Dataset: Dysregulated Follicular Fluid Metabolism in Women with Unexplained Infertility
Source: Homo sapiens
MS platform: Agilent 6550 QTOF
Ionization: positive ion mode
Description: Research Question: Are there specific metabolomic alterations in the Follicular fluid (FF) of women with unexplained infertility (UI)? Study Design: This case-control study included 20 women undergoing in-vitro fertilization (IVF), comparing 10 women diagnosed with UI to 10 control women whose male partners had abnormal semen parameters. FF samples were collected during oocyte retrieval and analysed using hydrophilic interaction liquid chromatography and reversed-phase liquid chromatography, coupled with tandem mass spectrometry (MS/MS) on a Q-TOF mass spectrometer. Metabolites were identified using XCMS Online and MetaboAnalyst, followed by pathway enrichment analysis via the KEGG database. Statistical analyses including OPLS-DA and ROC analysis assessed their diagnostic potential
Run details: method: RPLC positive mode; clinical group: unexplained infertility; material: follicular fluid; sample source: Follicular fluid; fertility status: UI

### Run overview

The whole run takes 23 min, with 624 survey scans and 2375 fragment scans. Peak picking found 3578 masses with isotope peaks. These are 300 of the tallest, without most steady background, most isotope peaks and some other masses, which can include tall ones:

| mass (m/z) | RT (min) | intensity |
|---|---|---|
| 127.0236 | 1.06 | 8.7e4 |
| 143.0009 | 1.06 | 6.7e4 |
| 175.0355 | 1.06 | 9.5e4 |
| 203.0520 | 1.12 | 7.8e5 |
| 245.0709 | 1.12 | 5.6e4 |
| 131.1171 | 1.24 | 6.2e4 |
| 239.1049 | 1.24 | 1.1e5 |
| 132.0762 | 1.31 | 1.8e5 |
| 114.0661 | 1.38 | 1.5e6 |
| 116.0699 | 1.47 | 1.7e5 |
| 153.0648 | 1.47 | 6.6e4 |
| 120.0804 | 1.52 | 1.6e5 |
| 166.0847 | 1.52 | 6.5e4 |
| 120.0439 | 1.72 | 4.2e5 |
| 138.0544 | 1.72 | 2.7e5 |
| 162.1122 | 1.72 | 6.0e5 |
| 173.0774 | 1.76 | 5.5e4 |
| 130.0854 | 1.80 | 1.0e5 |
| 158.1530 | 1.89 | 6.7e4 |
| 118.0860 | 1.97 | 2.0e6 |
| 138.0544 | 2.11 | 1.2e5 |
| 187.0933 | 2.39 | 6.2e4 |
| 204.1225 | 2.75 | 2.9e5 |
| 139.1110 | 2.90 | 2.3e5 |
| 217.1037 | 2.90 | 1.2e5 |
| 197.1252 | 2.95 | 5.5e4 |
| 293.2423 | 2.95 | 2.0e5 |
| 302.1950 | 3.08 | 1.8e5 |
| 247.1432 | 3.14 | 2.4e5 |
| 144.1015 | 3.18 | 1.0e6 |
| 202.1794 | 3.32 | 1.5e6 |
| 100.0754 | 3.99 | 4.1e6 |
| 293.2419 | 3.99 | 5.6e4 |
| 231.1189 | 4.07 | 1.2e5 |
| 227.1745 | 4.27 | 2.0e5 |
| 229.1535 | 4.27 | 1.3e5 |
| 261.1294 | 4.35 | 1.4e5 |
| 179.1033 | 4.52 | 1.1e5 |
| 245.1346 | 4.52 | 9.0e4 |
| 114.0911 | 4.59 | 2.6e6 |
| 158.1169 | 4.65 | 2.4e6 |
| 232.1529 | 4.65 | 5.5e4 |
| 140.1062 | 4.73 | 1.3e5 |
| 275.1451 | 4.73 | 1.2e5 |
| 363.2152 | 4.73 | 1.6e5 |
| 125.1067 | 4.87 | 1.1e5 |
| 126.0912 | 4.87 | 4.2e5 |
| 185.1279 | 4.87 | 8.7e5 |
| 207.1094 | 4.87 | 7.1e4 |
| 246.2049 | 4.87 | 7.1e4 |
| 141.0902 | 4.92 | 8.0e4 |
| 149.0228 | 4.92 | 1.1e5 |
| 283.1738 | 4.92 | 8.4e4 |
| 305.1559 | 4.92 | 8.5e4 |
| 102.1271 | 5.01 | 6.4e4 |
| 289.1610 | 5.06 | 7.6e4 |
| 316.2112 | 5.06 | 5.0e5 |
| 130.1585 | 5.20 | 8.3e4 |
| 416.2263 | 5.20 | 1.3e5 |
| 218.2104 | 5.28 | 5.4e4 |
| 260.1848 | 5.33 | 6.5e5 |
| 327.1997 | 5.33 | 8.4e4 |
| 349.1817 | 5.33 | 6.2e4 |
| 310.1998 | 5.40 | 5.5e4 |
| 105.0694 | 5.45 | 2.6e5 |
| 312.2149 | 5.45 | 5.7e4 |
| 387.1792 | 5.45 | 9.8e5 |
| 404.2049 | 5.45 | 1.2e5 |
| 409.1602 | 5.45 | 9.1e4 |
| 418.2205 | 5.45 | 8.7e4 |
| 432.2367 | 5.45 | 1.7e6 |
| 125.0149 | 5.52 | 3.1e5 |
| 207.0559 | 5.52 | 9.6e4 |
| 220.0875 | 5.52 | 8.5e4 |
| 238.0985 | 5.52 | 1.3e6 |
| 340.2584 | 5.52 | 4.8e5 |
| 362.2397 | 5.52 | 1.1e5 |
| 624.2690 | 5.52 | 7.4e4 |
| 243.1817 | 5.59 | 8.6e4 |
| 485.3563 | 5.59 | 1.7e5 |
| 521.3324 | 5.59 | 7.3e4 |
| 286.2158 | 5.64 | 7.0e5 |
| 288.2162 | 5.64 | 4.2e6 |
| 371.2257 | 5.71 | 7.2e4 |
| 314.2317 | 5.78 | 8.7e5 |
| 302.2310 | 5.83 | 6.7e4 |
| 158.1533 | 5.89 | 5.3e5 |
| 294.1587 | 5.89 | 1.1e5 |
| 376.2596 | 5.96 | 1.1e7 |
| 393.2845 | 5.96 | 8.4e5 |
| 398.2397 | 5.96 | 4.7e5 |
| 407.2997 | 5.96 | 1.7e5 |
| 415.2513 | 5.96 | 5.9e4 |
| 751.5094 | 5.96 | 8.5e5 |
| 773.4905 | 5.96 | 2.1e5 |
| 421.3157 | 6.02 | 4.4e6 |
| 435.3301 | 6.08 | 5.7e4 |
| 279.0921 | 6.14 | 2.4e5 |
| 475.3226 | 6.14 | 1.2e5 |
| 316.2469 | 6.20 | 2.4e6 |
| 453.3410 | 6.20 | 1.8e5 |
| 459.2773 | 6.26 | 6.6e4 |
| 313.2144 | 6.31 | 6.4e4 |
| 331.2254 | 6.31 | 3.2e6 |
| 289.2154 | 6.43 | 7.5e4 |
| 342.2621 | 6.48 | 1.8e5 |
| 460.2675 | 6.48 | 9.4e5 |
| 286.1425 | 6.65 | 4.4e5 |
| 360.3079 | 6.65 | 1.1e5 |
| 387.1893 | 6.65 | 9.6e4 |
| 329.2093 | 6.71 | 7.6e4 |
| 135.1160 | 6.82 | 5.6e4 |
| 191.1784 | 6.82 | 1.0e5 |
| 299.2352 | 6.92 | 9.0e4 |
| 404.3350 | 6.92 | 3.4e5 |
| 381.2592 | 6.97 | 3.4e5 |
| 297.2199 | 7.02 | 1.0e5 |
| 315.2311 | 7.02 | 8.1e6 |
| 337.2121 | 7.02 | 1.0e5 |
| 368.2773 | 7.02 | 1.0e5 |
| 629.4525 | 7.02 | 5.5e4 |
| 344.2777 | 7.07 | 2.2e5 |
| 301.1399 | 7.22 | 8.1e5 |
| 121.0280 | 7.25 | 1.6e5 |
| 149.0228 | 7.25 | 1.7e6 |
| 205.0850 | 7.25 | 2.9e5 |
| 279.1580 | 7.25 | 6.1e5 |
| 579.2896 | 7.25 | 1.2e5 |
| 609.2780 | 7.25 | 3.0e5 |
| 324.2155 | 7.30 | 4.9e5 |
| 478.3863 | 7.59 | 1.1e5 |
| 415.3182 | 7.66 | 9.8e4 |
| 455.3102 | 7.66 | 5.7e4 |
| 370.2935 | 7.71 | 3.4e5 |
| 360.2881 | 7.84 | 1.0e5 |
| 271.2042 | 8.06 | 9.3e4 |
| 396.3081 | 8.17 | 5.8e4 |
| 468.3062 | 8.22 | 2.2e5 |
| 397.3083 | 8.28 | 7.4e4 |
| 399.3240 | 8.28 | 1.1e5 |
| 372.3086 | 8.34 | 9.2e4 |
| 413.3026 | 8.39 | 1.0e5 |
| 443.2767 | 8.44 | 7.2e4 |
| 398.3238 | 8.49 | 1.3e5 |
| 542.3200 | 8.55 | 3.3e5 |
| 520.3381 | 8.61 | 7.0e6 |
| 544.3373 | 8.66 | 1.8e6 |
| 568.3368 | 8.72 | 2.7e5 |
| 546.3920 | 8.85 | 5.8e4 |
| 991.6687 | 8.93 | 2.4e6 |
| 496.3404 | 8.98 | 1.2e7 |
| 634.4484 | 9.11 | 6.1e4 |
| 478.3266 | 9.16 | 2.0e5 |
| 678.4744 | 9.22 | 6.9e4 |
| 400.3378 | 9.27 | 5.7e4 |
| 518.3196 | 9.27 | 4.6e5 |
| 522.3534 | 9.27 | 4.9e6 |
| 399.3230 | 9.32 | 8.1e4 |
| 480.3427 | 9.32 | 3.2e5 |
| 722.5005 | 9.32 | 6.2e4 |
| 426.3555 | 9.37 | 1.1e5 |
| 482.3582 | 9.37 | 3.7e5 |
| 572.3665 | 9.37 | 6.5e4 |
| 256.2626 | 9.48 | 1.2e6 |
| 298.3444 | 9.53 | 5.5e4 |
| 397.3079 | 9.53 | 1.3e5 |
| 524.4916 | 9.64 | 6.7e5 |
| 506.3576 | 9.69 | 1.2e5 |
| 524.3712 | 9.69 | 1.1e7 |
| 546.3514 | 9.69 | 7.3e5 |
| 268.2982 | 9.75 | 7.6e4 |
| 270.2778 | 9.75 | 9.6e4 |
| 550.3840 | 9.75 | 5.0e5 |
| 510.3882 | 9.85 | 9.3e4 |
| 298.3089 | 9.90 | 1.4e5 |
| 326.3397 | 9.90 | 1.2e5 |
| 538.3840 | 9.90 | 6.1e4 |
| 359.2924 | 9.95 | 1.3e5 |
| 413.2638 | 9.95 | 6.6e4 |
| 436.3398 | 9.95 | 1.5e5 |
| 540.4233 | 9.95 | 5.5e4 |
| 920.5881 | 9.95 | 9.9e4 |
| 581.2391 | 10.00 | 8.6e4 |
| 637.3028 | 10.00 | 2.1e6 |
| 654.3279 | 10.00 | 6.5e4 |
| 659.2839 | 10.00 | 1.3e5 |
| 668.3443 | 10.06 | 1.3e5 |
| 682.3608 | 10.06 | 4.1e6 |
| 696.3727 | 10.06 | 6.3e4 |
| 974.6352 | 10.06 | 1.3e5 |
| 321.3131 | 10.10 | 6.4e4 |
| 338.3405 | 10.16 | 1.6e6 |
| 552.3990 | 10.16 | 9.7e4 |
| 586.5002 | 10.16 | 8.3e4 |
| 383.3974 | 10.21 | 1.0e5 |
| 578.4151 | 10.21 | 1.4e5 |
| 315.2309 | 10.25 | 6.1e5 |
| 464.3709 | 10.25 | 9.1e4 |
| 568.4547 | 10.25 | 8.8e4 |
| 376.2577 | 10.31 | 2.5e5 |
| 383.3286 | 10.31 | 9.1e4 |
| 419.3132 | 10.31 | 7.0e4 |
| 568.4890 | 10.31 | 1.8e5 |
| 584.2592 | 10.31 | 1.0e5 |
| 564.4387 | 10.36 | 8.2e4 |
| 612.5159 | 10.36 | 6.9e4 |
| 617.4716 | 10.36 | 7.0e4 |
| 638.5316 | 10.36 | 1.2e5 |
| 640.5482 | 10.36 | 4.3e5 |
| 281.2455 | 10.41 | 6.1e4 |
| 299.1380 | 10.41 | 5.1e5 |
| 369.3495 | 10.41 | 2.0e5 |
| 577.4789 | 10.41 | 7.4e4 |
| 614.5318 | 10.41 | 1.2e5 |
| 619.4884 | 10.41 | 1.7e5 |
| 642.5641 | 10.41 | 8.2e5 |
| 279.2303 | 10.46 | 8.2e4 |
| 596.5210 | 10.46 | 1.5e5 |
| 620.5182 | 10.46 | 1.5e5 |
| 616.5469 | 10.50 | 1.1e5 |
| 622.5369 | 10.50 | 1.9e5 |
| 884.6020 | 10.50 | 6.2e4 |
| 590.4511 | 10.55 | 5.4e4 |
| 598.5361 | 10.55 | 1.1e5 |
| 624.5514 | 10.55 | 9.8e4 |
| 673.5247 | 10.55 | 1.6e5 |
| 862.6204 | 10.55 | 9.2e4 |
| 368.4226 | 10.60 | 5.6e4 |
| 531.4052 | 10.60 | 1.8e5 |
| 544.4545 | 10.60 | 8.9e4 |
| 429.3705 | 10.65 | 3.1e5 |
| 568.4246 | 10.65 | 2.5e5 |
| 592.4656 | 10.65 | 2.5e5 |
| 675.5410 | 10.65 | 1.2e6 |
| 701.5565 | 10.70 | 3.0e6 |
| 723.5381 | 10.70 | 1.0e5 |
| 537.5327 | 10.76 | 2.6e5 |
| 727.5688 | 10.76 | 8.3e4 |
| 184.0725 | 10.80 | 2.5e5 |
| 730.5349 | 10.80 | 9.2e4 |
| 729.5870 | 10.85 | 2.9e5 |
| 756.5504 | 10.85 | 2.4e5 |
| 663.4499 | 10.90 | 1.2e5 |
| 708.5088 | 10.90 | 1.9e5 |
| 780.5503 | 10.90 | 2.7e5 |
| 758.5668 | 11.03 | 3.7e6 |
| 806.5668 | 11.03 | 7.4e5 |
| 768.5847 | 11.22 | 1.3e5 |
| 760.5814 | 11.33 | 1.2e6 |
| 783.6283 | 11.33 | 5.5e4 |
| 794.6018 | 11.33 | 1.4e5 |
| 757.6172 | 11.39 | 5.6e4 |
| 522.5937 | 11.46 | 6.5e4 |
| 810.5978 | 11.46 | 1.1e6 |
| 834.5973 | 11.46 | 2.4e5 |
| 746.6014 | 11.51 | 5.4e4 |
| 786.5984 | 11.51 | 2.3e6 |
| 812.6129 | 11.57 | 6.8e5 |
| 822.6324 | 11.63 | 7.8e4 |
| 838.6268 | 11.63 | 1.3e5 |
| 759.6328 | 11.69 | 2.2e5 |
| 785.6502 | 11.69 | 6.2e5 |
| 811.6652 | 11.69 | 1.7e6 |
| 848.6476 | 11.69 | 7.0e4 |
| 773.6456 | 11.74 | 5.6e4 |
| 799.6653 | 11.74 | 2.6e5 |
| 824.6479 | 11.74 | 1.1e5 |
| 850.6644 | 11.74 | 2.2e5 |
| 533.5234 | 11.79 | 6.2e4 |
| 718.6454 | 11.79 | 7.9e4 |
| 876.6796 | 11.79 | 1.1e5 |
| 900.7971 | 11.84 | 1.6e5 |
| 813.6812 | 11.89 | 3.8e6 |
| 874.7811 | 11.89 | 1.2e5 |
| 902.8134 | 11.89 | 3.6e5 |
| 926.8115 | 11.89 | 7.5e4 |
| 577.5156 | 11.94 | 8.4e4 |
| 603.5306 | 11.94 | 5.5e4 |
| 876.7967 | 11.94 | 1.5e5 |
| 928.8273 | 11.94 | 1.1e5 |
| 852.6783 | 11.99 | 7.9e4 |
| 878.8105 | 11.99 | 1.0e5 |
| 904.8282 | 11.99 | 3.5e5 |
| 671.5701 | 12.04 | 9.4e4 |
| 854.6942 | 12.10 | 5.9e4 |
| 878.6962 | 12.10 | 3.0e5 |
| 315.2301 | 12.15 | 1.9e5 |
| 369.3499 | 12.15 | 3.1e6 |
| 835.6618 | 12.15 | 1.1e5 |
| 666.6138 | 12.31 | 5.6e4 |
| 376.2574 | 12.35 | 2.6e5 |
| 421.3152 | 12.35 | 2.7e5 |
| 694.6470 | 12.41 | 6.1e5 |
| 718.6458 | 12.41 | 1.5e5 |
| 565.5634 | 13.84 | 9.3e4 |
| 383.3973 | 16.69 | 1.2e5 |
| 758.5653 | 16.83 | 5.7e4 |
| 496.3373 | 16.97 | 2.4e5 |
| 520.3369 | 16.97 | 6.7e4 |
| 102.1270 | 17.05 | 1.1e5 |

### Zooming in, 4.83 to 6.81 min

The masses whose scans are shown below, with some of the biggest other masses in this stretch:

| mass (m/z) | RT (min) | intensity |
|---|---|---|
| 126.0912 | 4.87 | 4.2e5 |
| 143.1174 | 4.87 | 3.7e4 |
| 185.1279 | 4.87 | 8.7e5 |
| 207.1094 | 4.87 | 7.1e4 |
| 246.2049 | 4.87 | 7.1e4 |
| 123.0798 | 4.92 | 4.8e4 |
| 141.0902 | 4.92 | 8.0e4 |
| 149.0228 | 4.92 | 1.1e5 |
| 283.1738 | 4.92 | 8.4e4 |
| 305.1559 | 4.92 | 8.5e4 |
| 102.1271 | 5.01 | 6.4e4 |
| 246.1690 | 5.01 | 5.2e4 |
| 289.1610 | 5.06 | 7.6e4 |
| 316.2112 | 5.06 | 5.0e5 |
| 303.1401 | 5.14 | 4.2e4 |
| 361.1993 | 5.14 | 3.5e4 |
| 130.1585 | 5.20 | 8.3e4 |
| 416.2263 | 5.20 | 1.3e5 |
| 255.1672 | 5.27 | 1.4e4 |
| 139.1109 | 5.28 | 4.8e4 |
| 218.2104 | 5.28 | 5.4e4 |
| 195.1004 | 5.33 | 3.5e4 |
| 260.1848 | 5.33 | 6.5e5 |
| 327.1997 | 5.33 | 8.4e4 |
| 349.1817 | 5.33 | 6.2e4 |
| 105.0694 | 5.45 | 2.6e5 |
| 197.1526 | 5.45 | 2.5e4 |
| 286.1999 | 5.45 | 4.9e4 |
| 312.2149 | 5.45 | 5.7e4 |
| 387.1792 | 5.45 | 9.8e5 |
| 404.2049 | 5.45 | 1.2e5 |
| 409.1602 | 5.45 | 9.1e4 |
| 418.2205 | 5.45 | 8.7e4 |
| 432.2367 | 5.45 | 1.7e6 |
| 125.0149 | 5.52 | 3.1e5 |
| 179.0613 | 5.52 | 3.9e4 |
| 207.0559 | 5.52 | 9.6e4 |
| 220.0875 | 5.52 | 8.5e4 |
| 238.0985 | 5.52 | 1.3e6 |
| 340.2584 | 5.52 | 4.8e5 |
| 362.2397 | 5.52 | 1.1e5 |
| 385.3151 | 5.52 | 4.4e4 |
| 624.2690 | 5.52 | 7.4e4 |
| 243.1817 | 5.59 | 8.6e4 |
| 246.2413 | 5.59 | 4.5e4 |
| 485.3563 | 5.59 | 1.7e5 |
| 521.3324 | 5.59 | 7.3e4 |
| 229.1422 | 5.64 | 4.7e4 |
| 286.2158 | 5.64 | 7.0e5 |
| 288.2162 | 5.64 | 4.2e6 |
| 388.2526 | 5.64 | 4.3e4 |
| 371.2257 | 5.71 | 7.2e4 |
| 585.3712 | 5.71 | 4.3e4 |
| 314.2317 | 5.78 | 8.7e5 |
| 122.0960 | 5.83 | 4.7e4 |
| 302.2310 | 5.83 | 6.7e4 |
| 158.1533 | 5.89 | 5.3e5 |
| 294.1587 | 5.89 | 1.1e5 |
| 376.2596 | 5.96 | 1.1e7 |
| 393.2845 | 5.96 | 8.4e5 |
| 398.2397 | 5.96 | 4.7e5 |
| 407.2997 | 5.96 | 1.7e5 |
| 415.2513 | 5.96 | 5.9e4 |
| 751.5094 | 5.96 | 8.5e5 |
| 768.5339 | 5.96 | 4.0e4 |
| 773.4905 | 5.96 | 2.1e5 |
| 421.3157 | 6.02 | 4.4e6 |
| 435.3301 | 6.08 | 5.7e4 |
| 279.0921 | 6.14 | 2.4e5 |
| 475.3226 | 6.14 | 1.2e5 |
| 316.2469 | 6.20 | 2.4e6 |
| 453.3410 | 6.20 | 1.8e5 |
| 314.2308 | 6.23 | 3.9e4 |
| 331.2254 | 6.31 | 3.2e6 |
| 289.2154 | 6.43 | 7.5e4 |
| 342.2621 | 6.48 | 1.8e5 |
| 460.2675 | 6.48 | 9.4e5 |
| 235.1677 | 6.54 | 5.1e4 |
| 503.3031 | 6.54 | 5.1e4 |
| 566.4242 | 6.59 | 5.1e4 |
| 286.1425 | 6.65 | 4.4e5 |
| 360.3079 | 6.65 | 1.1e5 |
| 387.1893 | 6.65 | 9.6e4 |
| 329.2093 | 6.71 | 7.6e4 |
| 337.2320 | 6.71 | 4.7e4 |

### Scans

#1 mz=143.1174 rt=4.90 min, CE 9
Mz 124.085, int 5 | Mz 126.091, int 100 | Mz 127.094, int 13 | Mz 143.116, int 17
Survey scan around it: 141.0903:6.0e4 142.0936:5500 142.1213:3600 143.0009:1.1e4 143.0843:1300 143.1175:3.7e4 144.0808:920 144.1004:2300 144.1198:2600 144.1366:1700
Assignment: Likely formula C7H14N2O ([M+H]+, ion C7H15N2O+).
Assigned peaks:
  m/z 143.116 precursor
  m/z 126.091 C7H12NO+ (NH3 lost)

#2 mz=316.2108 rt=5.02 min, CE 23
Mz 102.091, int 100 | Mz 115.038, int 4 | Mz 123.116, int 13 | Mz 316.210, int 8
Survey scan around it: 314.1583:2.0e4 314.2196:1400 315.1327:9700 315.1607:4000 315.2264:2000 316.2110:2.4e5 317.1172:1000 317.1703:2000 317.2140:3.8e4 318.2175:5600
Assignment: Likely formula C16H29NO5 ([M+H]+, ion C16H30NO5+). Class: Fatty Acyls.
Assigned peaks:
  m/z 316.210 precursor
  m/z 123.116 C9H15+
  m/z 115.038 C5H7O3+
  m/z 102.091 C5H12NO+
Possible structures for C16H29NO5 [M+H]+ (probability):
  COC(=O)CCC(=O)OCCN1C(C)(C)CC(O)CC1(C)C, p=0.08
  CC1(C)CC(OC(=O)CCCC(=O)O)CC(C)(C)N1CCO (in silico), p=0.03
  COC(=O)CCC(=O)OC1CC(C)(C)N(CCO)C(C)(C)C1 (in silico), p=0.03
  none of these, p=0.86

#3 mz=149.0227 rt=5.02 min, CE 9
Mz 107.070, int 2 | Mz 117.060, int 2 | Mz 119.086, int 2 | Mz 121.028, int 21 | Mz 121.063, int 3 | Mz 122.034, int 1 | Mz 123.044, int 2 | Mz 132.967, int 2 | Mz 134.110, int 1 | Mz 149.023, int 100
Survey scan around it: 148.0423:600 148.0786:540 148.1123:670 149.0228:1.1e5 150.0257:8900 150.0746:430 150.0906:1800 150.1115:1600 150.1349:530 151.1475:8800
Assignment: The ion is C8H5O3+. Possibly formed in the source.
Assigned peaks:
  m/z 149.023 precursor
  m/z 121.028 C7H5O2+ (CO lost)

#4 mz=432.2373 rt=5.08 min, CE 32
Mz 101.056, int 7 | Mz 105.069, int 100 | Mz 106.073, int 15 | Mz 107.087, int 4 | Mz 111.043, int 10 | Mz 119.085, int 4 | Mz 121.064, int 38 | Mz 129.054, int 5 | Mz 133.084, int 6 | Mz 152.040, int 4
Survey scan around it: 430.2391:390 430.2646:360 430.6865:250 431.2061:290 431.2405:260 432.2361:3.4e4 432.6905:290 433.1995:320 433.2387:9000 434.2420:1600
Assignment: Likely formula C24H30O6 ([M+NH4]+, ion C24H34NO6+).
Assigned peaks:
  m/z 129.054 C6H9O3+
  m/z 121.064 C8H9O+
  m/z 111.043 C6H7O2+
  m/z 105.069 C8H9+

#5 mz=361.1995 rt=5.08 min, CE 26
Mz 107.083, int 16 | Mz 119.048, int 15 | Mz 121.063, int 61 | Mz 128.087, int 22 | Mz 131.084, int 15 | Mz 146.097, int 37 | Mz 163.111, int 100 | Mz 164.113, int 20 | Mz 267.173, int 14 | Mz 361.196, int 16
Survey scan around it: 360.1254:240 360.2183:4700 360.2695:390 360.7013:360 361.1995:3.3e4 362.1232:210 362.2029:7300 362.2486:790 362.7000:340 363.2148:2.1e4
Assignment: The ion is C21H29O5+. Class: Steroids and steroid derivatives.
Assigned peaks:
  m/z 361.196 precursor
  m/z 267.173 C19H23O+ (C2H6O4 lost)
  m/z 163.111 C11H15O+
  m/z 131.084 C10H11+
  m/z 121.063 C8H9O+
  m/z 119.048 C8H7O+
Possible structures for C21H28O5 [M+H]+ (probability):
  Cortisone, CC12CCC(=O)C=C1CCC1C2C(=O)CC2(C)C1CCC2(O)C(=O)CO, p=0.07
  11beta,17alpha-dihydroxypregn-4-ene-3,20,21-trione, CC12CCC(=O)C=C1CCC1C2C(O)CC2(C)C1CCC2(O)C(=O)C=O, p=0.04
  Aldosterone, CC12CCC(=O)C=C1CCC1C2C(O)CC2(C=O)C(C(=O)CO)CCC12, p=0.04
  none of these, p=0.85

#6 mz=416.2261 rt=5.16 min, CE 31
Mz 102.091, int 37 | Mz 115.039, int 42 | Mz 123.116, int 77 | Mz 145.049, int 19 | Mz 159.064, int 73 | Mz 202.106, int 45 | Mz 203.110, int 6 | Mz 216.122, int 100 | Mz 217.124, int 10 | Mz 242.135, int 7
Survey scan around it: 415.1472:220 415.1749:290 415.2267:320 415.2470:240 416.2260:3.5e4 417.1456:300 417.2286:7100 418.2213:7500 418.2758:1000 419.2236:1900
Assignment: Likely formula C20H33NO8 ([M+H]+, ion C20H34NO8+).
Assigned peaks:
  m/z 216.122 C10H18NO4+
  m/z 202.106 C9H16NO4+
  m/z 159.064 C7H11O4+
  m/z 145.049 C6H9O4+
  m/z 123.116 C9H15+
  m/z 115.039 C5H7O3+
  m/z 102.091 C5H12NO+
Possible structures for C20H33NO8 [M+H]+ (probability):
  COC(=O)CCC(=O)OCCN1C(C)(C)CC(OC(=O)CCC(=O)O)CC1(C)C (in silico), p=0.17
  none of these, p=0.83

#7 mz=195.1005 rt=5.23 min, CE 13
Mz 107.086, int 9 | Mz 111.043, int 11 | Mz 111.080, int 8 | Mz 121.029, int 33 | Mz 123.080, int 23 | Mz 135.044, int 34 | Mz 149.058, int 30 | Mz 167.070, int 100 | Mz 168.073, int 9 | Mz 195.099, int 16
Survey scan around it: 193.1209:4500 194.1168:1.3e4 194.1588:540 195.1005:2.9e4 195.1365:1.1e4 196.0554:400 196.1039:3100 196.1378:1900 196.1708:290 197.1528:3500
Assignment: Likely formula C11H14O3 ([M+H]+, ion C11H15O3+).
Assigned peaks:
  m/z 195.099 precursor
  m/z 167.070 C9H11O3+ (C2H4 lost)
  m/z 149.058 C9H9O2+ (C2H6O lost)
  m/z 135.044 C8H7O2+ (C3H8O lost)
  m/z 123.080 C8H11O+ (C3H4O2 lost)
  m/z 121.029 C7H5O2+ (C4H10O lost)
  m/z 111.080 C7H11O+ (C4H4O2 lost)
  m/z 111.043 C6H7O2+ (C5H8O lost)
  m/z 107.086 C8H11+ (C3H4O3 lost)
Possible structures for C11H14O3 [M+H]+ (probability):
  Ethyl 4-ethoxybenzoate, CCOC(=O)c1ccc(OCC)cc1, p=0.31
  none of these, p=0.69

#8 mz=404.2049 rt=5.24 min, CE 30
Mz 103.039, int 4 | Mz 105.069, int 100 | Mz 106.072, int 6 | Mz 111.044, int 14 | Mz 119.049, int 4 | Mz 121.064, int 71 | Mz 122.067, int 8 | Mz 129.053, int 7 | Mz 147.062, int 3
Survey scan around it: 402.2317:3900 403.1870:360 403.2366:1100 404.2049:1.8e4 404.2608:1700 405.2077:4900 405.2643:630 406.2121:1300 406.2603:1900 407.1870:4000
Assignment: Likely formula C22H26O6 ([M+NH4]+, ion C22H30NO6+).
Assigned peaks:
  m/z 129.053 C6H9O3+
  m/z 121.064 C8H9O+
  m/z 119.049 C8H7O+
  m/z 111.044 C6H7O2+
  m/z 105.069 C8H9+
  m/z 103.039 C4H7O3+
Possible structures for C22H26O6 [M+NH4]+ (probability):
  Cc1ccc(C2OC3COC(c4ccc(C)cc4)OC3C(C(O)CO)O2)cc1, p=0.47
  Cc1ccc(C2OCC(C(O)C(O)C3COC(c4ccc(C)cc4)O3)O2)cc1, p=0.09
  Cc1ccccc1C1OC2COC(c3ccccc3C)OC2C(C(O)CO)O1, p=0.04
  Cc1ccc(C2OCC(C3OC(c4ccc(C)cc4)OC3C(O)CO)O2)cc1, p=0.03
  none of these, p=0.37

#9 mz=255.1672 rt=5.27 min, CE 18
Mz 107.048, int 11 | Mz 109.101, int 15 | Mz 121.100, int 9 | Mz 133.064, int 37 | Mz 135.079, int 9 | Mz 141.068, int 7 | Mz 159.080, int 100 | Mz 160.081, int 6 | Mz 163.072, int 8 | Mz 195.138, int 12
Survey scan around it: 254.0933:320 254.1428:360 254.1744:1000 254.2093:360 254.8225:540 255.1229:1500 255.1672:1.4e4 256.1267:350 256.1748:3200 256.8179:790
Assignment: No confident formula. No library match.

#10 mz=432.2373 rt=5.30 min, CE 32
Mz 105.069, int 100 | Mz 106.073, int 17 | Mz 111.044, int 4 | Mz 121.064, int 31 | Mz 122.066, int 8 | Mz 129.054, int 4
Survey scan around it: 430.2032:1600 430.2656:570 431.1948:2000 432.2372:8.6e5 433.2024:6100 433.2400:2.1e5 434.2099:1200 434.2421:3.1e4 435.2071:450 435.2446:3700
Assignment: Likely formula C24H30O6 ([M+NH4]+, ion C24H34NO6+).
Assigned peaks:
  m/z 121.064 C8H9O+
  m/z 105.069 C8H9+

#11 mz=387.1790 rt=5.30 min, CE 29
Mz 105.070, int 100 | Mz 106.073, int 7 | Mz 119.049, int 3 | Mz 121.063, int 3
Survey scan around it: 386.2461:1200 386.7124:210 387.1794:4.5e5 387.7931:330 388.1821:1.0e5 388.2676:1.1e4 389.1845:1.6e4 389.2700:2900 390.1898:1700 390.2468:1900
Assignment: Elutes with scan 8, and the two masses fit one molecule, C22H26O6, as [M+NH4]+ there and [M+H]+ here. Tentatively Cc1ccc(C2OC3COC(c4ccc(C)cc4)OC3C(C(O)CO)O2)cc1 (C22H26O6, [M+H]+).
Assigned peaks:
  m/z 105.070 C8H9+
Possible structures for C22H26O6 [M+H]+ (probability):
  Cc1ccc(C2OC3COC(c4ccc(C)cc4)OC3C(C(O)CO)O2)cc1, p=0.51
  Cc1ccc(C2OCC(C3OC(c4ccc(C)cc4)OC3C(O)CO)O2)cc1, p=0.05
  Cc1ccc(C2OCC(C(O)C(O)C3COC(c4ccc(C)cc4)O3)O2)cc1, p=0.04
  none of these, p=0.40

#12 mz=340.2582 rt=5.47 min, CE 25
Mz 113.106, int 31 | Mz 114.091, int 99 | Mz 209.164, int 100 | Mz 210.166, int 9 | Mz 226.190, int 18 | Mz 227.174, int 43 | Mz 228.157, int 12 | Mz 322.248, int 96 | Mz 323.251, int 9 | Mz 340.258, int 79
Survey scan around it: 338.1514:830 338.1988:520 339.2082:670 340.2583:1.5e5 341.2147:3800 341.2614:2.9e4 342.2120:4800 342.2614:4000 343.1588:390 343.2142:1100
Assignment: Likely formula C18H33N3O3 ([M+H]+, ion C18H34N3O3+). Class: Lactams.
Assigned peaks:
  m/z 340.258 precursor
  m/z 322.248 C18H32N3O2+ (H2O lost)
  m/z 228.157 C12H22NO3+
  m/z 227.174 C12H23N2O2+
  m/z 226.190 C12H24N3O+
  m/z 209.164 C12H21N2O+
  m/z 114.091 C6H12NO+
  m/z 113.106 C6H13N2+
Possible structures for C18H33N3O3 [M+H]+ (probability):
  O=C1CCCCCNC(=O)CCCCCNC(=O)CCCCCN1, p=0.57
  none of these, p=0.43

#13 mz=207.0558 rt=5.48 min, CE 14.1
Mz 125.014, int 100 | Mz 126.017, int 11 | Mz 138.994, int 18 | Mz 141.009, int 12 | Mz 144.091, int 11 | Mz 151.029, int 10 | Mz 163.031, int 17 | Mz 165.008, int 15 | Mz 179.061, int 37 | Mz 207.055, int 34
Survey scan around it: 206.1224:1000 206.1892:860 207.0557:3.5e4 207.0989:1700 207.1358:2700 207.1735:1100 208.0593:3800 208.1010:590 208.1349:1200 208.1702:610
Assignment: The ion is C12H12ClO+. Possibly formed in the source.
Assigned peaks:
  m/z 207.055 precursor
  m/z 179.061 C11H12Cl+ (CO lost)
  m/z 151.029 C9H8Cl+ (C3H4O lost)
  m/z 141.009 C7H6ClO+ (C5H6 lost)
  m/z 138.994 C7H4ClO+ (C5H8 lost)
  m/z 125.014 C7H6Cl+ (C5H6O lost)

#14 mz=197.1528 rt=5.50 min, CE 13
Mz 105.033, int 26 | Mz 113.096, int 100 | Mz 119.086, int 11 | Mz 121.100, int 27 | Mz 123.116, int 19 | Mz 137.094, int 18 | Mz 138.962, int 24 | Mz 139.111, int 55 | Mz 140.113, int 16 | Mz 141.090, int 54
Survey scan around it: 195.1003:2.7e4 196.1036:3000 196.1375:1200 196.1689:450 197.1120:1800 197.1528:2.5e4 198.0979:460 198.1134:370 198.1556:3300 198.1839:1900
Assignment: The ion is C12H21O2+.
Assigned peaks:
  m/z 141.090 C8H13O2+ (C4H8 lost)
  m/z 139.111 C9H15O+ (C3H6O lost)
  m/z 137.094 C9H13O+ (C3H8O lost)
  m/z 123.116 C9H15+ (C3H6O2 lost)
  m/z 121.100 C9H13+ (C3H8O2 lost)
  m/z 119.086 C9H11+
  m/z 113.096 C7H13O+ (C5H8O lost)

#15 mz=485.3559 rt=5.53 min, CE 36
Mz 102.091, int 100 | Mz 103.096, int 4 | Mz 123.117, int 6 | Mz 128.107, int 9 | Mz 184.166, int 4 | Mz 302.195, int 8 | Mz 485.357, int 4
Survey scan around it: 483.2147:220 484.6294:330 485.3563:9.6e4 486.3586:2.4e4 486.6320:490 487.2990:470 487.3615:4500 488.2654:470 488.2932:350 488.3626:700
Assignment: Likely formula C26H48N2O6 ([M+H]+, ion C26H49N2O6+). Class: Piperidines.
Assigned peaks:
  m/z 485.357 precursor
  m/z 302.195 C15H28NO5+
  m/z 128.107 C7H14NO+
  m/z 123.117 C9H15+
  m/z 102.091 C5H12NO+
Possible structures for C26H48N2O6 [M+H]+ (probability):
  CC1(C)CC(OC(=O)CCC(=O)OC2CC(C)(C)N(CCO)C(C)(C)C2)CC(C)(C)N1CCO, p=0.60
  CCON1C(C)(C)CC(OC(=O)CCC(=O)OC2CC(C)(C)N(OCC)C(C)(C)C2)CC1(C)C, p=0.04
  none of these, p=0.36

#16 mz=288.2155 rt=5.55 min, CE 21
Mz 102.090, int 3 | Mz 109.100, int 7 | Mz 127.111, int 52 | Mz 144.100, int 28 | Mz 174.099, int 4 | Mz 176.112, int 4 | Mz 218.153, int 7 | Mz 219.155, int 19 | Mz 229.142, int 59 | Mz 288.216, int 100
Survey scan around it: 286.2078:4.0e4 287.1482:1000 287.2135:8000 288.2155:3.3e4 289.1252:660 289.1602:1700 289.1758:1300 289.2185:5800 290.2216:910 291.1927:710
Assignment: The ion is C15H30NO4+. Class: Fatty Acyls.
Assigned peaks:
  m/z 288.216 precursor
  m/z 229.142 C12H21O4+ (C3H9N lost)
  m/z 218.153 C14H20NO+
  m/z 144.100 C7H14NO2+
  m/z 127.111 C8H15O+
  m/z 109.100 C8H13+
  m/z 102.090 C5H12NO+

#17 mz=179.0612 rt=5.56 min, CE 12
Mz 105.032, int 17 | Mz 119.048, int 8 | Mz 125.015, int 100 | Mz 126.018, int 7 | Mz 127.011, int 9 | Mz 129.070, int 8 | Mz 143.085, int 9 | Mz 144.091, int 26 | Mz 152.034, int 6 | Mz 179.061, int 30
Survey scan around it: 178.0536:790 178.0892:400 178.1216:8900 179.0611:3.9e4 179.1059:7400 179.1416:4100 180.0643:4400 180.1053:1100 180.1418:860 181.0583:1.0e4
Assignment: Comes out with scan 13, which has this ion among its fragments, so it may be a piece formed before the scan. Going by this scan only: The ion is C11H12Cl+. Possibly formed in the source.
Assigned peaks:
  m/z 179.061 precursor
  m/z 143.085 C11H11+ (HCl lost)
  m/z 125.015 C7H6Cl+ (C4H6 lost)

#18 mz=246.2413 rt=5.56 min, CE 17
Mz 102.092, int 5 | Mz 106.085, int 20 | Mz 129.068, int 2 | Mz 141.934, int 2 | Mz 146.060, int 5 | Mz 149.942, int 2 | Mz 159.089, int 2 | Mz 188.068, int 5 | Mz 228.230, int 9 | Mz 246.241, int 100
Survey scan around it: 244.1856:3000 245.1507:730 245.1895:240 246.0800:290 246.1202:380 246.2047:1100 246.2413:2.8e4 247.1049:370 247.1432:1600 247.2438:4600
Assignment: The ion is C14H32NO2+.
Assigned peaks:
  m/z 246.241 precursor
  m/z 228.230 C14H30NO+ (H2O lost)
  m/z 106.085 C4H12NO2+
  m/z 102.092 C5H12NO+

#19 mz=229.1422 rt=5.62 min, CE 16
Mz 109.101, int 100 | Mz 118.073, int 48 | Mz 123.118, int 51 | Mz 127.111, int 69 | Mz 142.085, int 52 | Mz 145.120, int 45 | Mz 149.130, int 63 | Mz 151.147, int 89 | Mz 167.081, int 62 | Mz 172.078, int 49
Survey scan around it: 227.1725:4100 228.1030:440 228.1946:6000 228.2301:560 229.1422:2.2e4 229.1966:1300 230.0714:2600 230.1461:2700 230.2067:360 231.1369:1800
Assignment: Appears at about the same time as scan 16, whose fragments include this mass, so it may be a piece formed before the scan. Without that clue: Low-mass fragments fit 151.147 C11H19+, 127.111 C8H15O+, 109.101 C8H13+. No confident formula. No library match.

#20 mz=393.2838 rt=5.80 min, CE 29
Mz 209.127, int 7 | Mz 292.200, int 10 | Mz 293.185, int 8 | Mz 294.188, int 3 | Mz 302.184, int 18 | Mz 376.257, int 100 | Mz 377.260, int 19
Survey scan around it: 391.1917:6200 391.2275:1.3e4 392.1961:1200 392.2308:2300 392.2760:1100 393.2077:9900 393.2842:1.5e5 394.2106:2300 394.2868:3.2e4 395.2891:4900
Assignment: Likely formula C21H33N3O3 ([M+NH4]+, ion C21H37N4O3+). Class: Benzene and substituted derivatives.
Assigned peaks:
  m/z 376.257 C21H34N3O3+ (NH3 lost)
  m/z 302.184 C19H26O3+•
  m/z 293.185 C16H25N2O3+
  m/z 292.200 C16H26N3O2+
  m/z 209.127 C11H17N2O2+
Possible structures for C21H33N3O3 [M+NH4]+ (probability):
  CC(C)(C)C(=O)Nc1cc(NC(=O)C(C)(C)C)cc(NC(=O)C(C)(C)C)c1, p=0.55
  N-[3,5-bis(2-methylbutanoylamino)phenyl]-2-methylbutanamide, CCC(C)C(=O)Nc1cc(NC(=O)C(C)CC)cc(NC(=O)C(C)CC)c1, p=0.05
  none of these, p=0.40

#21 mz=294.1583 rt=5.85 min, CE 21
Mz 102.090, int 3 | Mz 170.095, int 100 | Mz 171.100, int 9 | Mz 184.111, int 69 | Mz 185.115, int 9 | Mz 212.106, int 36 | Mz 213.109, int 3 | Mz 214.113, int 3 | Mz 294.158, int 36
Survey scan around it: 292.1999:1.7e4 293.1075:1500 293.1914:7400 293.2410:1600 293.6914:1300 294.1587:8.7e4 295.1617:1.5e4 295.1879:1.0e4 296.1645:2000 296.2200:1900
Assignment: [M+H]+, C18H19N3O, Cc1nccn1CC1CCc2c(c3ccccc3n2C)C1=O, ondansetron [level 2]. Class: Organoheterocyclic compounds > Indoles and derivatives.
Assigned peaks:
  m/z 294.158 precursor
  m/z 212.106 C14H14NO+ from *CC1CCc2c(c3ccccc3n2C)C1=O
  m/z 184.111 C13H14N+
  m/z 170.095 C12H12N+

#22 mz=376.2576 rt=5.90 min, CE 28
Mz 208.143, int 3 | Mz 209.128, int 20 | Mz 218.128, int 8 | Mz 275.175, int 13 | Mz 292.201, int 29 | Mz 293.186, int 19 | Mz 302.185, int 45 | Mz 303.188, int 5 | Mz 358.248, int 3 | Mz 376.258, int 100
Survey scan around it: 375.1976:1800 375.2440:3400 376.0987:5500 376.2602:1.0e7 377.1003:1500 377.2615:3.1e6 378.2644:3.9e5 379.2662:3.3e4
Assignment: The ion is C21H34N3O3+. Class: Benzene and substituted derivatives.
Assigned peaks:
  m/z 376.258 precursor
  m/z 358.248 C21H32N3O2+ (H2O lost)
  m/z 302.185 C17H24N3O2+ (C4H10O lost)
  m/z 293.186 C19H23N3+•
  m/z 292.201 C16H26N3O2+ (C5H8O lost)
  m/z 275.175 C16H23N2O2+
  m/z 218.128 C12H16N3O+
  m/z 209.128 C11H17N2O2+
  m/z 208.143 C11H18N3O+

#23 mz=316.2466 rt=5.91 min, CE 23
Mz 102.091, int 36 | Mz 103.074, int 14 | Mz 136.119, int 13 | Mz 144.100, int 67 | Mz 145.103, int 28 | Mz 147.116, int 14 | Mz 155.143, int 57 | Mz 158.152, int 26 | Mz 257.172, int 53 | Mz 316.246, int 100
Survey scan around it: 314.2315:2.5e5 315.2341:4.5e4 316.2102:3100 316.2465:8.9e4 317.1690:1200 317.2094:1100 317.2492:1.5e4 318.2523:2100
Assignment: The ion is C17H34NO4+. Class: Fatty Acyls.
Assigned peaks:
  m/z 316.246 precursor
  m/z 257.172 C14H25O4+ (C3H9N lost)
  m/z 147.116 C11H15+
  m/z 144.100 C7H14NO2+
  m/z 103.074 C5H11O2+
  m/z 102.091 C5H12NO+

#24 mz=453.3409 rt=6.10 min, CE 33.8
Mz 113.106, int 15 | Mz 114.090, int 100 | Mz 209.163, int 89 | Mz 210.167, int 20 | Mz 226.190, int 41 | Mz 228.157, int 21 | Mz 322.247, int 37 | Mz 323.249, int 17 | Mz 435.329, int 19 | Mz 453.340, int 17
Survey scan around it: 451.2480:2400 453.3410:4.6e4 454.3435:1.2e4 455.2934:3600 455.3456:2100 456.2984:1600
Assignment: The ion is C24H45N4O4+. Class: Lactams.
Assigned peaks:
  m/z 453.340 precursor
  m/z 435.329 C24H43N4O3+ (H2O lost)
  m/z 322.247 C18H32N3O2+
  m/z 228.157 C12H22NO3+
  m/z 226.190 C12H24N3O+
  m/z 209.163 C12H21N2O+
  m/z 114.090 C6H12NO+
  m/z 113.106 C6H13N2+

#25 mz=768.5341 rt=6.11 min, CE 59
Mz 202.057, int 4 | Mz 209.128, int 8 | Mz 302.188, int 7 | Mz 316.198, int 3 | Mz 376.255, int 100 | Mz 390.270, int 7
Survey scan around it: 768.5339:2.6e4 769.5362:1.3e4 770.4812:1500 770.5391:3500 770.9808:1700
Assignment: This mass peaks at the same time as that of scan 20, and the two masses fit one molecule, C21H33N3O3, as [M+NH4]+ there and [2M+NH4]+ here. Tentatively CC(C)(C)C(=O)Nc1cc(NC(=O)C(C)(C)C)cc(NC(=O)C(C)(C)C)c1 (C21H33N3O3, [2M+NH4]+). Class: Benzene and substituted derivatives. Another ion of the same compound would help confirm this.
Assigned peaks:
  m/z 302.188 C22H24N+
  m/z 209.128 C11H17N2O2+

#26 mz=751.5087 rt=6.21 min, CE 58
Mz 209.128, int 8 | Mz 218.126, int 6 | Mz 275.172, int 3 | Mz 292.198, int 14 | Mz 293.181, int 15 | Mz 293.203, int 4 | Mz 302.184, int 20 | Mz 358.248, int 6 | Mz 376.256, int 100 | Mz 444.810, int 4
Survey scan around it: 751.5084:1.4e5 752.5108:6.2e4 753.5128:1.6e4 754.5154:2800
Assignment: Elutes with scan 25, and together they fit one molecule, C21H33N3O3, as [2M+NH4]+ there and [2M+H]+ here. The ion is then C42H67N6O6+.
Assigned peaks:
  m/z 358.248 C21H32N3O2+
  m/z 302.184 C17H24N3O2+
  m/z 293.181 C11H25N4O5+
  m/z 209.128 C11H17N2O2+

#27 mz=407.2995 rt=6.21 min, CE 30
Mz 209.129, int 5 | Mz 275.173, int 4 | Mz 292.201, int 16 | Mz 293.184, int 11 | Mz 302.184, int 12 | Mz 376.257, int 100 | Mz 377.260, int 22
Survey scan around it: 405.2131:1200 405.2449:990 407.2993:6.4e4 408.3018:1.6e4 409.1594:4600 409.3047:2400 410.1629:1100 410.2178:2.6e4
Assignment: Neutral losses: CH5N to 376.257. Ranked ion formulas (unconfirmed): C22H39N4O3+ 0.23. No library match.

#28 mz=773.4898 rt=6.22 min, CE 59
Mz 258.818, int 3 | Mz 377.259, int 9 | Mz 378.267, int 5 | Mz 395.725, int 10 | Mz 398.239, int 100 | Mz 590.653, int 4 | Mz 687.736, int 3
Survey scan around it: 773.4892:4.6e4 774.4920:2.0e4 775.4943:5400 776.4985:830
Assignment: Appears at about the same time as scan 25, and together they fit one molecule, C21H33N3O3, as [2M+NH4]+ there and [2M+Na]+ here. The ion is then C42H66N6NaO6+.
Assigned peaks:
  m/z 378.267 C16H36N5O5+

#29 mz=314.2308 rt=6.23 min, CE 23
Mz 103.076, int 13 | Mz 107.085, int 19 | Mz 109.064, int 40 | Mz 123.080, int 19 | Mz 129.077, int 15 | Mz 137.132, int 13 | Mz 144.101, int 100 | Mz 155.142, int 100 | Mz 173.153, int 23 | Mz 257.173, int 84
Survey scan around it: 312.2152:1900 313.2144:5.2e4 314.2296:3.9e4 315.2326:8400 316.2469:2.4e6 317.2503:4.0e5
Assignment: The ion is C17H32NO4+. Class: Fatty Acyls.
Assigned peaks:
  m/z 257.173 C14H25O4+ (C3H7N lost)
  m/z 173.153 C10H21O2+
  m/z 155.142 C10H19O+
  m/z 144.101 C7H14NO2+
  m/z 137.132 C10H17+
  m/z 123.080 C8H11O+
  m/z 109.064 C7H9O+
  m/z 107.085 C8H11+
  m/z 103.076 C5H11O2+

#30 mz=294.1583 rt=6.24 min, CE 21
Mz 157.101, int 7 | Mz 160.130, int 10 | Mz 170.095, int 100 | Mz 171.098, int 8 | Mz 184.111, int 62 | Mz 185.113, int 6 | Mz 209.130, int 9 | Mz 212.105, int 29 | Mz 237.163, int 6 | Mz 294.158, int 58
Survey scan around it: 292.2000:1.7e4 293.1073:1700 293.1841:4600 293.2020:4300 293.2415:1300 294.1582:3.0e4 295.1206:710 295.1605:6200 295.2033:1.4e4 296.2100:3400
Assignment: Tentatively ondansetron, Cc1nccn1CC1CCc2c(c3ccccc3n2C)C1=O (C18H19N3O, [M+H]+). Class: Indoles and derivatives.
Assigned peaks:
  m/z 294.158 precursor
  m/z 212.105 C14H14NO+ (C4H6N2 lost)
  m/z 184.111 C13H14N+
  m/z 170.095 C12H12N+
  m/z 157.101 C12H13+
Possible structures for C18H19N3O [M+H]+ (probability):
  ondansetron, Cc1nccn1CC1CCc2c(c3ccccc3n2C)C1=O, p=0.68
  none of these, p=0.32

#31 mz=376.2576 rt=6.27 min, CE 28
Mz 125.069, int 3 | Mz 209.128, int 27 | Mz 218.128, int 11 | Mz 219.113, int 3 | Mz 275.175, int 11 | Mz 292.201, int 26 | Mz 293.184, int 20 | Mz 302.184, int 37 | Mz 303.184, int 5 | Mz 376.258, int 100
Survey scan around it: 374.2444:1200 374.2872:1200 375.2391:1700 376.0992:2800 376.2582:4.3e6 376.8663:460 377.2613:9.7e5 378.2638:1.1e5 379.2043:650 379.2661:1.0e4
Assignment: Tentatively CC(C)(C)C(=O)Nc1cc(NC(=O)C(C)(C)C)cc(NC(=O)C(C)(C)C)c1 (C21H33N3O3, [M+H]+). Class: Benzene and substituted derivatives.
Assigned peaks:
  m/z 376.258 precursor
  m/z 302.184 C17H24N3O2+ (C4H10O lost)
  m/z 293.184 C16H25N2O3+ (C5H9N lost)
  m/z 292.201 C16H26N3O2+ (C5H8O lost)
  m/z 275.175 C16H23N2O2+
  m/z 218.128 C12H16N3O+
  m/z 125.069 C6H9N2O+
Possible structures for C21H33N3O3 [M+H]+ (probability):
  CC(C)(C)C(=O)Nc1cc(NC(=O)C(C)(C)C)cc(NC(=O)C(C)(C)C)c1, p=0.52
  none of these, p=0.48

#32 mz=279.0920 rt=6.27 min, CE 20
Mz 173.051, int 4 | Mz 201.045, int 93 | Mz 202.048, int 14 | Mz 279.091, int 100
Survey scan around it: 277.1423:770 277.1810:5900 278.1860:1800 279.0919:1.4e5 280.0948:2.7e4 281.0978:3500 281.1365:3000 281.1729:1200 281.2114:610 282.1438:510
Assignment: Likely Triphenylphosphine oxide, O=P(c1ccccc1)(c1ccccc1)c1ccccc1 (C18H15OP, [M+H]+). Class: Benzene and substituted derivatives.
Assigned peaks:
  m/z 279.091 precursor
  m/z 201.045 C12H10OP+ from *P(=O)(c1ccccc1)c1ccccc1
Possible structures for C18H15OP [M+H]+ (probability):
  Triphenylphosphine oxide, O=P(c1ccccc1)(c1ccccc1)c1ccccc1, p=0.71
  none of these, p=0.29

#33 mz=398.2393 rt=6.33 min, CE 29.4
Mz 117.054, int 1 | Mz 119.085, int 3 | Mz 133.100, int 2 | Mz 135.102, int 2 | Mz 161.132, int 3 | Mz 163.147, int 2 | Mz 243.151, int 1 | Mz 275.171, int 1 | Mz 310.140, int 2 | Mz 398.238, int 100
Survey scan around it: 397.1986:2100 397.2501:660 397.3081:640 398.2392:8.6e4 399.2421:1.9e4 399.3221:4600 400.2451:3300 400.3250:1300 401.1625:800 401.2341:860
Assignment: This mass peaks at the same time as that of scan 20, and the two masses fit one molecule, C21H33N3O3, as [M+NH4]+ there and [M+Na]+ here. Tentatively CC(C)(C)C(=O)Nc1cc(NC(=O)C(C)(C)C)cc(NC(=O)C(C)(C)C)c1 (C21H33N3O3, [M+Na]+). Class: Benzene and substituted derivatives. Another ion of the same compound would help confirm this.
Assigned peaks:
  m/z 398.238 precursor
  m/z 310.140 C17H21NNaO3+ (C4H12N2 lost)
  m/z 275.171 C14H24N2NaO2+
  m/z 163.147 C12H19+
  m/z 161.132 C12H17+
  m/z 135.102 C6H15O3+
  m/z 133.100 C10H13+
  m/z 119.085 C9H11+
  m/z 117.054 C5H9O3+

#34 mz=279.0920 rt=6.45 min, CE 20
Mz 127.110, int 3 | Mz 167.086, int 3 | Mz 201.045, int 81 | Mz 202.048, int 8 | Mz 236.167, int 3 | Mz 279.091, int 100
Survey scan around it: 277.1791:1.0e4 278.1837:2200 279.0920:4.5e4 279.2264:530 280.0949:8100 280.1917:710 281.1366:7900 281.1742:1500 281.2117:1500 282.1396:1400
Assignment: Likely Triphenylphosphine oxide, O=P(c1ccccc1)(c1ccccc1)c1ccccc1 (C18H15OP, [M+H]+). Class: Benzene and substituted derivatives.
Assigned peaks:
  m/z 279.091 precursor
  m/z 201.045 C12H10OP+ from *P(=O)(c1ccccc1)c1ccccc1
Possible structures for C18H15OP [M+H]+ (probability):
  Triphenylphosphine oxide, O=P(c1ccccc1)(c1ccccc1)c1ccccc1, p=0.72
  none of these, p=0.28

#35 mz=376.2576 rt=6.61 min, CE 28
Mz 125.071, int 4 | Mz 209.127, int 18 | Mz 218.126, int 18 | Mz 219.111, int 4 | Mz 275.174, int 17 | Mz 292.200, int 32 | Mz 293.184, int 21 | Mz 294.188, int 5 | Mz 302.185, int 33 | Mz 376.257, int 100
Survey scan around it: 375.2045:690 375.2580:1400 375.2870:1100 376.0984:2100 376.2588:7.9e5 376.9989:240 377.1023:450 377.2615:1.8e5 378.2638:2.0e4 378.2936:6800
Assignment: The ion is C21H34N3O3+. Class: Benzene and substituted derivatives.
Assigned peaks:
  m/z 376.257 precursor
  m/z 302.185 C17H24N3O2+ (C4H10O lost)
  m/z 293.184 C16H25N2O3+ (C5H9N lost)
  m/z 292.200 C16H26N3O2+ (C5H8O lost)
  m/z 275.174 C16H23N2O2+
  m/z 219.111 C12H15N2O2+
  m/z 209.127 C11H17N2O2+

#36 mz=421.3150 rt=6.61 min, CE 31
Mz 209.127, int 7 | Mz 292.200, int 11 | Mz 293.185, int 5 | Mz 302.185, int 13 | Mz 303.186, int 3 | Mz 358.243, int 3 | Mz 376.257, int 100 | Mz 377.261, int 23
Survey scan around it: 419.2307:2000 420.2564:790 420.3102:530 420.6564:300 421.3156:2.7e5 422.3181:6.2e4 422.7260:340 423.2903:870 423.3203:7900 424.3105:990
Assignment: Neutral losses: C2H7N to 376.257. Ranked ion formulas (unconfirmed): C23H41N4O3+ 0.61. If right, neutral C23H40N4O3, [M+H]+. If C23H41N4O3+: fragment formulas: 376.257 C21H34N3O3+, 293.185 C16H25N2O3+, 292.200 C16H26N3O2+, 209.127 C11H17N2O2+. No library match.

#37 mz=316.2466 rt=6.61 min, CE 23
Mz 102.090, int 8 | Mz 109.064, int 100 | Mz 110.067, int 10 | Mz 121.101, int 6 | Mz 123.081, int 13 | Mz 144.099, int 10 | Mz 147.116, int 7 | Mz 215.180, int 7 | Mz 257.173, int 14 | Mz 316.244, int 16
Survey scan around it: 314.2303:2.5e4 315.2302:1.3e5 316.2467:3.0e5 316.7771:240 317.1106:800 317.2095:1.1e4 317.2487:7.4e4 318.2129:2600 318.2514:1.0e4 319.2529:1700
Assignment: Tentative composition C17H34NO4+.
Assigned peaks:
  m/z 316.244 precursor
  m/z 257.173 C14H25O4+ (C3H9N lost)
  m/z 147.116 C11H15+
  m/z 121.101 C9H13+
  m/z 109.064 C7H9O+
  m/z 102.090 C5H12NO+

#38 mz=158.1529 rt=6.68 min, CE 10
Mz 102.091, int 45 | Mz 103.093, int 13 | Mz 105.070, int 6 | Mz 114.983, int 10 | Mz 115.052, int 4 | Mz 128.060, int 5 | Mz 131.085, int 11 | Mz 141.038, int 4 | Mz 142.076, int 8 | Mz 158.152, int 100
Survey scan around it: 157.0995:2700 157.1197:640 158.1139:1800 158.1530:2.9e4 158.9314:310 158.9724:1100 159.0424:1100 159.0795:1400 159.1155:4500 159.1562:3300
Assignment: The ion is C9H20NO+. A better scan would help confirm this.

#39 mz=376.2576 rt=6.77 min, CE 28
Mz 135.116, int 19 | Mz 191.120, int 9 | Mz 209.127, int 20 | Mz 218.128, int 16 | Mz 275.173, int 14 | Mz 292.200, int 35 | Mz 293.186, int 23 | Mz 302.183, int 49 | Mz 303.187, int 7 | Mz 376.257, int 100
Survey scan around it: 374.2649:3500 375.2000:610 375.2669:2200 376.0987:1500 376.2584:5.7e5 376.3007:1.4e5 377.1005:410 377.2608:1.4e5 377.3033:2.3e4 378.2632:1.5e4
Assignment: Likely formula C21H33N3O3 ([M+H]+, ion C21H34N3O3+). Class: Benzene and substituted derivatives.
Assigned peaks:
  m/z 376.257 precursor
  m/z 293.186 C19H23N3+•
  m/z 292.200 C16H26N3O2+ (C5H8O lost)
  m/z 275.173 C16H23N2O2+
  m/z 218.128 C12H16N3O+
  m/z 209.127 C11H17N2O2+
  m/z 135.116 C10H15+
Possible structures for C21H33N3O3 [M+H]+ (probability):
  CC(C)(C)C(=O)Nc1cc(NC(=O)C(C)(C)C)cc(NC(=O)C(C)(C)C)c1, p=0.62
  none of these, p=0.38

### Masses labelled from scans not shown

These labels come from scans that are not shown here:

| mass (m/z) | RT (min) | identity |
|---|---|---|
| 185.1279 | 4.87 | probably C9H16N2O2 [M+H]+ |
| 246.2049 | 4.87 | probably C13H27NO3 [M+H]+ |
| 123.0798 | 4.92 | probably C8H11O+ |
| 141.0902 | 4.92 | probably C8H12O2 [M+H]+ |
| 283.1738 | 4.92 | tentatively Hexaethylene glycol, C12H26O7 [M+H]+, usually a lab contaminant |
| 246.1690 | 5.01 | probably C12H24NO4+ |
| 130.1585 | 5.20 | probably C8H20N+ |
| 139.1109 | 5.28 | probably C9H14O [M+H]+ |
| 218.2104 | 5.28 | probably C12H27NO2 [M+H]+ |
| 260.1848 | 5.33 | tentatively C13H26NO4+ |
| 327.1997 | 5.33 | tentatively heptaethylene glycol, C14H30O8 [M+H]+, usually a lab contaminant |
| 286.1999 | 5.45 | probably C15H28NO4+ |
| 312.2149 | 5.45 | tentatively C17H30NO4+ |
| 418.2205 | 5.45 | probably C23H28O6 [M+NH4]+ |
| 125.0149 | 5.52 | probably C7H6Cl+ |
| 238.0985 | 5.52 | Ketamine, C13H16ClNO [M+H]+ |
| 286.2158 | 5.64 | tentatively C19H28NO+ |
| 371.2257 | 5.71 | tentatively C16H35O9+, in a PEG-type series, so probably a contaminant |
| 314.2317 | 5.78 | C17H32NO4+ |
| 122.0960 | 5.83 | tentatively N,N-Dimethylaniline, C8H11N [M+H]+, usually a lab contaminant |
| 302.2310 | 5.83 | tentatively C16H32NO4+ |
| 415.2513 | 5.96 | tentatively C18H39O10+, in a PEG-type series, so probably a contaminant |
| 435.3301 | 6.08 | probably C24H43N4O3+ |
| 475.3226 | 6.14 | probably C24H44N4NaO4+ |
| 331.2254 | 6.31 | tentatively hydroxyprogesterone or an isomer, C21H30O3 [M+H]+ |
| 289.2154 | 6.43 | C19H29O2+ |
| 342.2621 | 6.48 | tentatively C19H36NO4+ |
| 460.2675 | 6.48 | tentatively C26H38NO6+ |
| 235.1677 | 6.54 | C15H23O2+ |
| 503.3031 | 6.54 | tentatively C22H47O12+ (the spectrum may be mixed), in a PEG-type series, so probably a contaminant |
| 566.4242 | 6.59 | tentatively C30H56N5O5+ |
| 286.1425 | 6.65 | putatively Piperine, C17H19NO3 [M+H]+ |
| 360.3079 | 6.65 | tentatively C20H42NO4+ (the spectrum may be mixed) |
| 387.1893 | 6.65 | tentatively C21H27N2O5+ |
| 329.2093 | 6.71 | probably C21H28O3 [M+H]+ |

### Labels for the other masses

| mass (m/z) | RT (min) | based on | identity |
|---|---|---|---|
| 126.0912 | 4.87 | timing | probably [M+H-NH3]+ of the molecule that gives 143.1174 (C7H14N2O) |
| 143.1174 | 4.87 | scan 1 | probably C7H14N2O [M+H]+ |
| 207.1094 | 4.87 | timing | probably [M+Na]+ of the molecule that gives 185.1279 (C9H16N2O2) |
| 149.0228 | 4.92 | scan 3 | C8H5O3+ |
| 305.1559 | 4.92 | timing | probably [M+Na]+ of the molecule that gives 283.1738 (tentatively Hexaethylene glycol), usually a lab contaminant |
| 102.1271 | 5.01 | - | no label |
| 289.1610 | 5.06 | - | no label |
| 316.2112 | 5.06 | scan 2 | probably C16H29NO5 [M+H]+ |
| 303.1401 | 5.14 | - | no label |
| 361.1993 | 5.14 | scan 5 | C21H29O5+ |
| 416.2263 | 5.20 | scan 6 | probably C20H33NO8 [M+H]+ |
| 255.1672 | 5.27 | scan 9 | no label |
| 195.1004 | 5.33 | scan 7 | probably C11H14O3 [M+H]+ |
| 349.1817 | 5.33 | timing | probably [M+Na]+ of the molecule that gives 327.1997 (tentatively heptaethylene glycol), usually a lab contaminant |
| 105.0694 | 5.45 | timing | probably an in-source fragment of the molecule that gives 387.1792 (C22H26O6) |
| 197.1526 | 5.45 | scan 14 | C12H21O2+ |
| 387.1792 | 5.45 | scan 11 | tentatively Cc1ccc(C2OC3COC(c4ccc(C)cc4)OC3C(C(O)CO)O2)cc1, C22H26O6 [M+H]+ |
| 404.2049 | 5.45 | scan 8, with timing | probably [M+NH4]+ of the molecule that gives 387.1792 (C22H26O6) |
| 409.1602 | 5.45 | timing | probably [M+Na]+ of the molecule that gives 387.1792 (C22H26O6) |
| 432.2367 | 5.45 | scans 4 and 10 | probably C24H30O6 [M+NH4]+ |
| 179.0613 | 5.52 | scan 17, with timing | C11H12Cl+, probably an in-source fragment of the molecule that gives 207.0559 (C12H12ClO+) |
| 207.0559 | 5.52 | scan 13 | C12H12ClO+ |
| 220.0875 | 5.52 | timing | probably [M+H-H2O]+ of the molecule that gives 238.0985 (Ketamine) |
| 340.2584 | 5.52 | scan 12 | probably C18H33N3O3 [M+H]+ |
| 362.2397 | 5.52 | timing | probably [M+Na]+ of the molecule that gives 340.2584 (C18H33N3O3) |
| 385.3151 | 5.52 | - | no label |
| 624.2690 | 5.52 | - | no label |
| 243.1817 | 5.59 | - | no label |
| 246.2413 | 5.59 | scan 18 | C14H32NO2+ |
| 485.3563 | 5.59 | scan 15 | probably C26H48N2O6 [M+H]+ |
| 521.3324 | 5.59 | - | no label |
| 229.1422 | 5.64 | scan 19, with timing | probably an in-source fragment of the molecule that gives 288.2162 (C15H30NO4+) |
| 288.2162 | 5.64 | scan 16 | C15H30NO4+ |
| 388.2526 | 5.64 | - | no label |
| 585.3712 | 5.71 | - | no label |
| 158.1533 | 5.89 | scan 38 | probably C9H20NO+ |
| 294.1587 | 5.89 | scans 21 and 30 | putatively ondansetron, C18H19N3O [M+H]+ |
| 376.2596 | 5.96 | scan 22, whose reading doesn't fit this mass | no label |
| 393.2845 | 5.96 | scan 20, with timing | probably [M+NH4]+ of the molecule that gives 398.2397 (C21H33N3O3), usually a lab contaminant |
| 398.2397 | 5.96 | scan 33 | tentatively CC(C)(C)C(=O)Nc1cc(NC(=O)C(C)(C)C)cc(NC(=O)C(C)(C)C)c1, C21H33N3O3 [M+Na]+, usually a lab contaminant |
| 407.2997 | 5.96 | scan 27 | no label |
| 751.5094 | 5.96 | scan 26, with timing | probably [2M+H]+ of the molecule that gives 398.2397 (C21H33N3O3), usually a lab contaminant |
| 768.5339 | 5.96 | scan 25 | tentatively CC(C)(C)C(=O)Nc1cc(NC(=O)C(C)(C)C)cc(NC(=O)C(C)(C)C)c1, C21H33N3O3 [2M+NH4]+, usually a lab contaminant |
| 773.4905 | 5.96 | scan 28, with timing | probably [2M+Na]+ of the molecule that gives 398.2397 (C21H33N3O3), usually a lab contaminant |
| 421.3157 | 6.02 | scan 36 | no label |
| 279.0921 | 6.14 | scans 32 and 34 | likely Triphenylphosphine oxide, C18H15OP [M+H]+, usually a lab contaminant |
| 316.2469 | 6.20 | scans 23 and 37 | C17H34NO4+ |
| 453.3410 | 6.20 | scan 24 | C24H45N4O4+ |
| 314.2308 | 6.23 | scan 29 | C17H32NO4+ |
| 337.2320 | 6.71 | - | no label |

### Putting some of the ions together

- At 4.87 min, 2 masses probably come from one molecule, C7H14N2O: 143.1174 [M+H]+ and 126.0912 [M+H-NH3]+.
- At 4.87 min, 2 masses probably come from one molecule, C9H16N2O2: 185.1279 [M+H]+ and 207.1094 [M+Na]+.
- At 4.92 min, 2 masses probably come from one molecule, tentatively Hexaethylene glycol (C12H26O7), usually a lab contaminant: 283.1738 [M+H]+ and 305.1559 [M+Na]+.
- At 5.33 min, 2 masses probably come from one molecule, tentatively heptaethylene glycol (C14H30O8), usually a lab contaminant: 327.1997 [M+H]+ and 349.1817 [M+Na]+.
- At 5.45 min, 4 masses probably come from one molecule, tentatively Cc1ccc(C2OC3COC(c4ccc(C)cc4)OC3C(C(O)CO)O2)cc1 (C22H26O6): 387.1792 [M+H]+, 409.1602 [M+Na]+, 404.2049 [M+NH4]+ and 105.0694 fragment.
- At 5.52 min, 2 masses probably come from one molecule, Ketamine (C13H16ClNO): 238.0985 [M+H]+ and 220.0875 [M+H-H2O]+.
- At 5.52 min, 2 masses probably come from one molecule, C18H33N3O3: 340.2584 [M+H]+ and 362.2397 [M+Na]+.
- At 5.96 min, 4 masses probably come from one molecule, tentatively CC(C)(C)C(=O)Nc1cc(NC(=O)C(C)(C)C)cc(NC(=O)C(C)(C)C)c1 (C21H33N3O3), usually a lab contaminant: 398.2397 [M+Na]+, 393.2845 [M+NH4]+, 751.5094 [2M+H]+ and 773.4905 [2M+Na]+.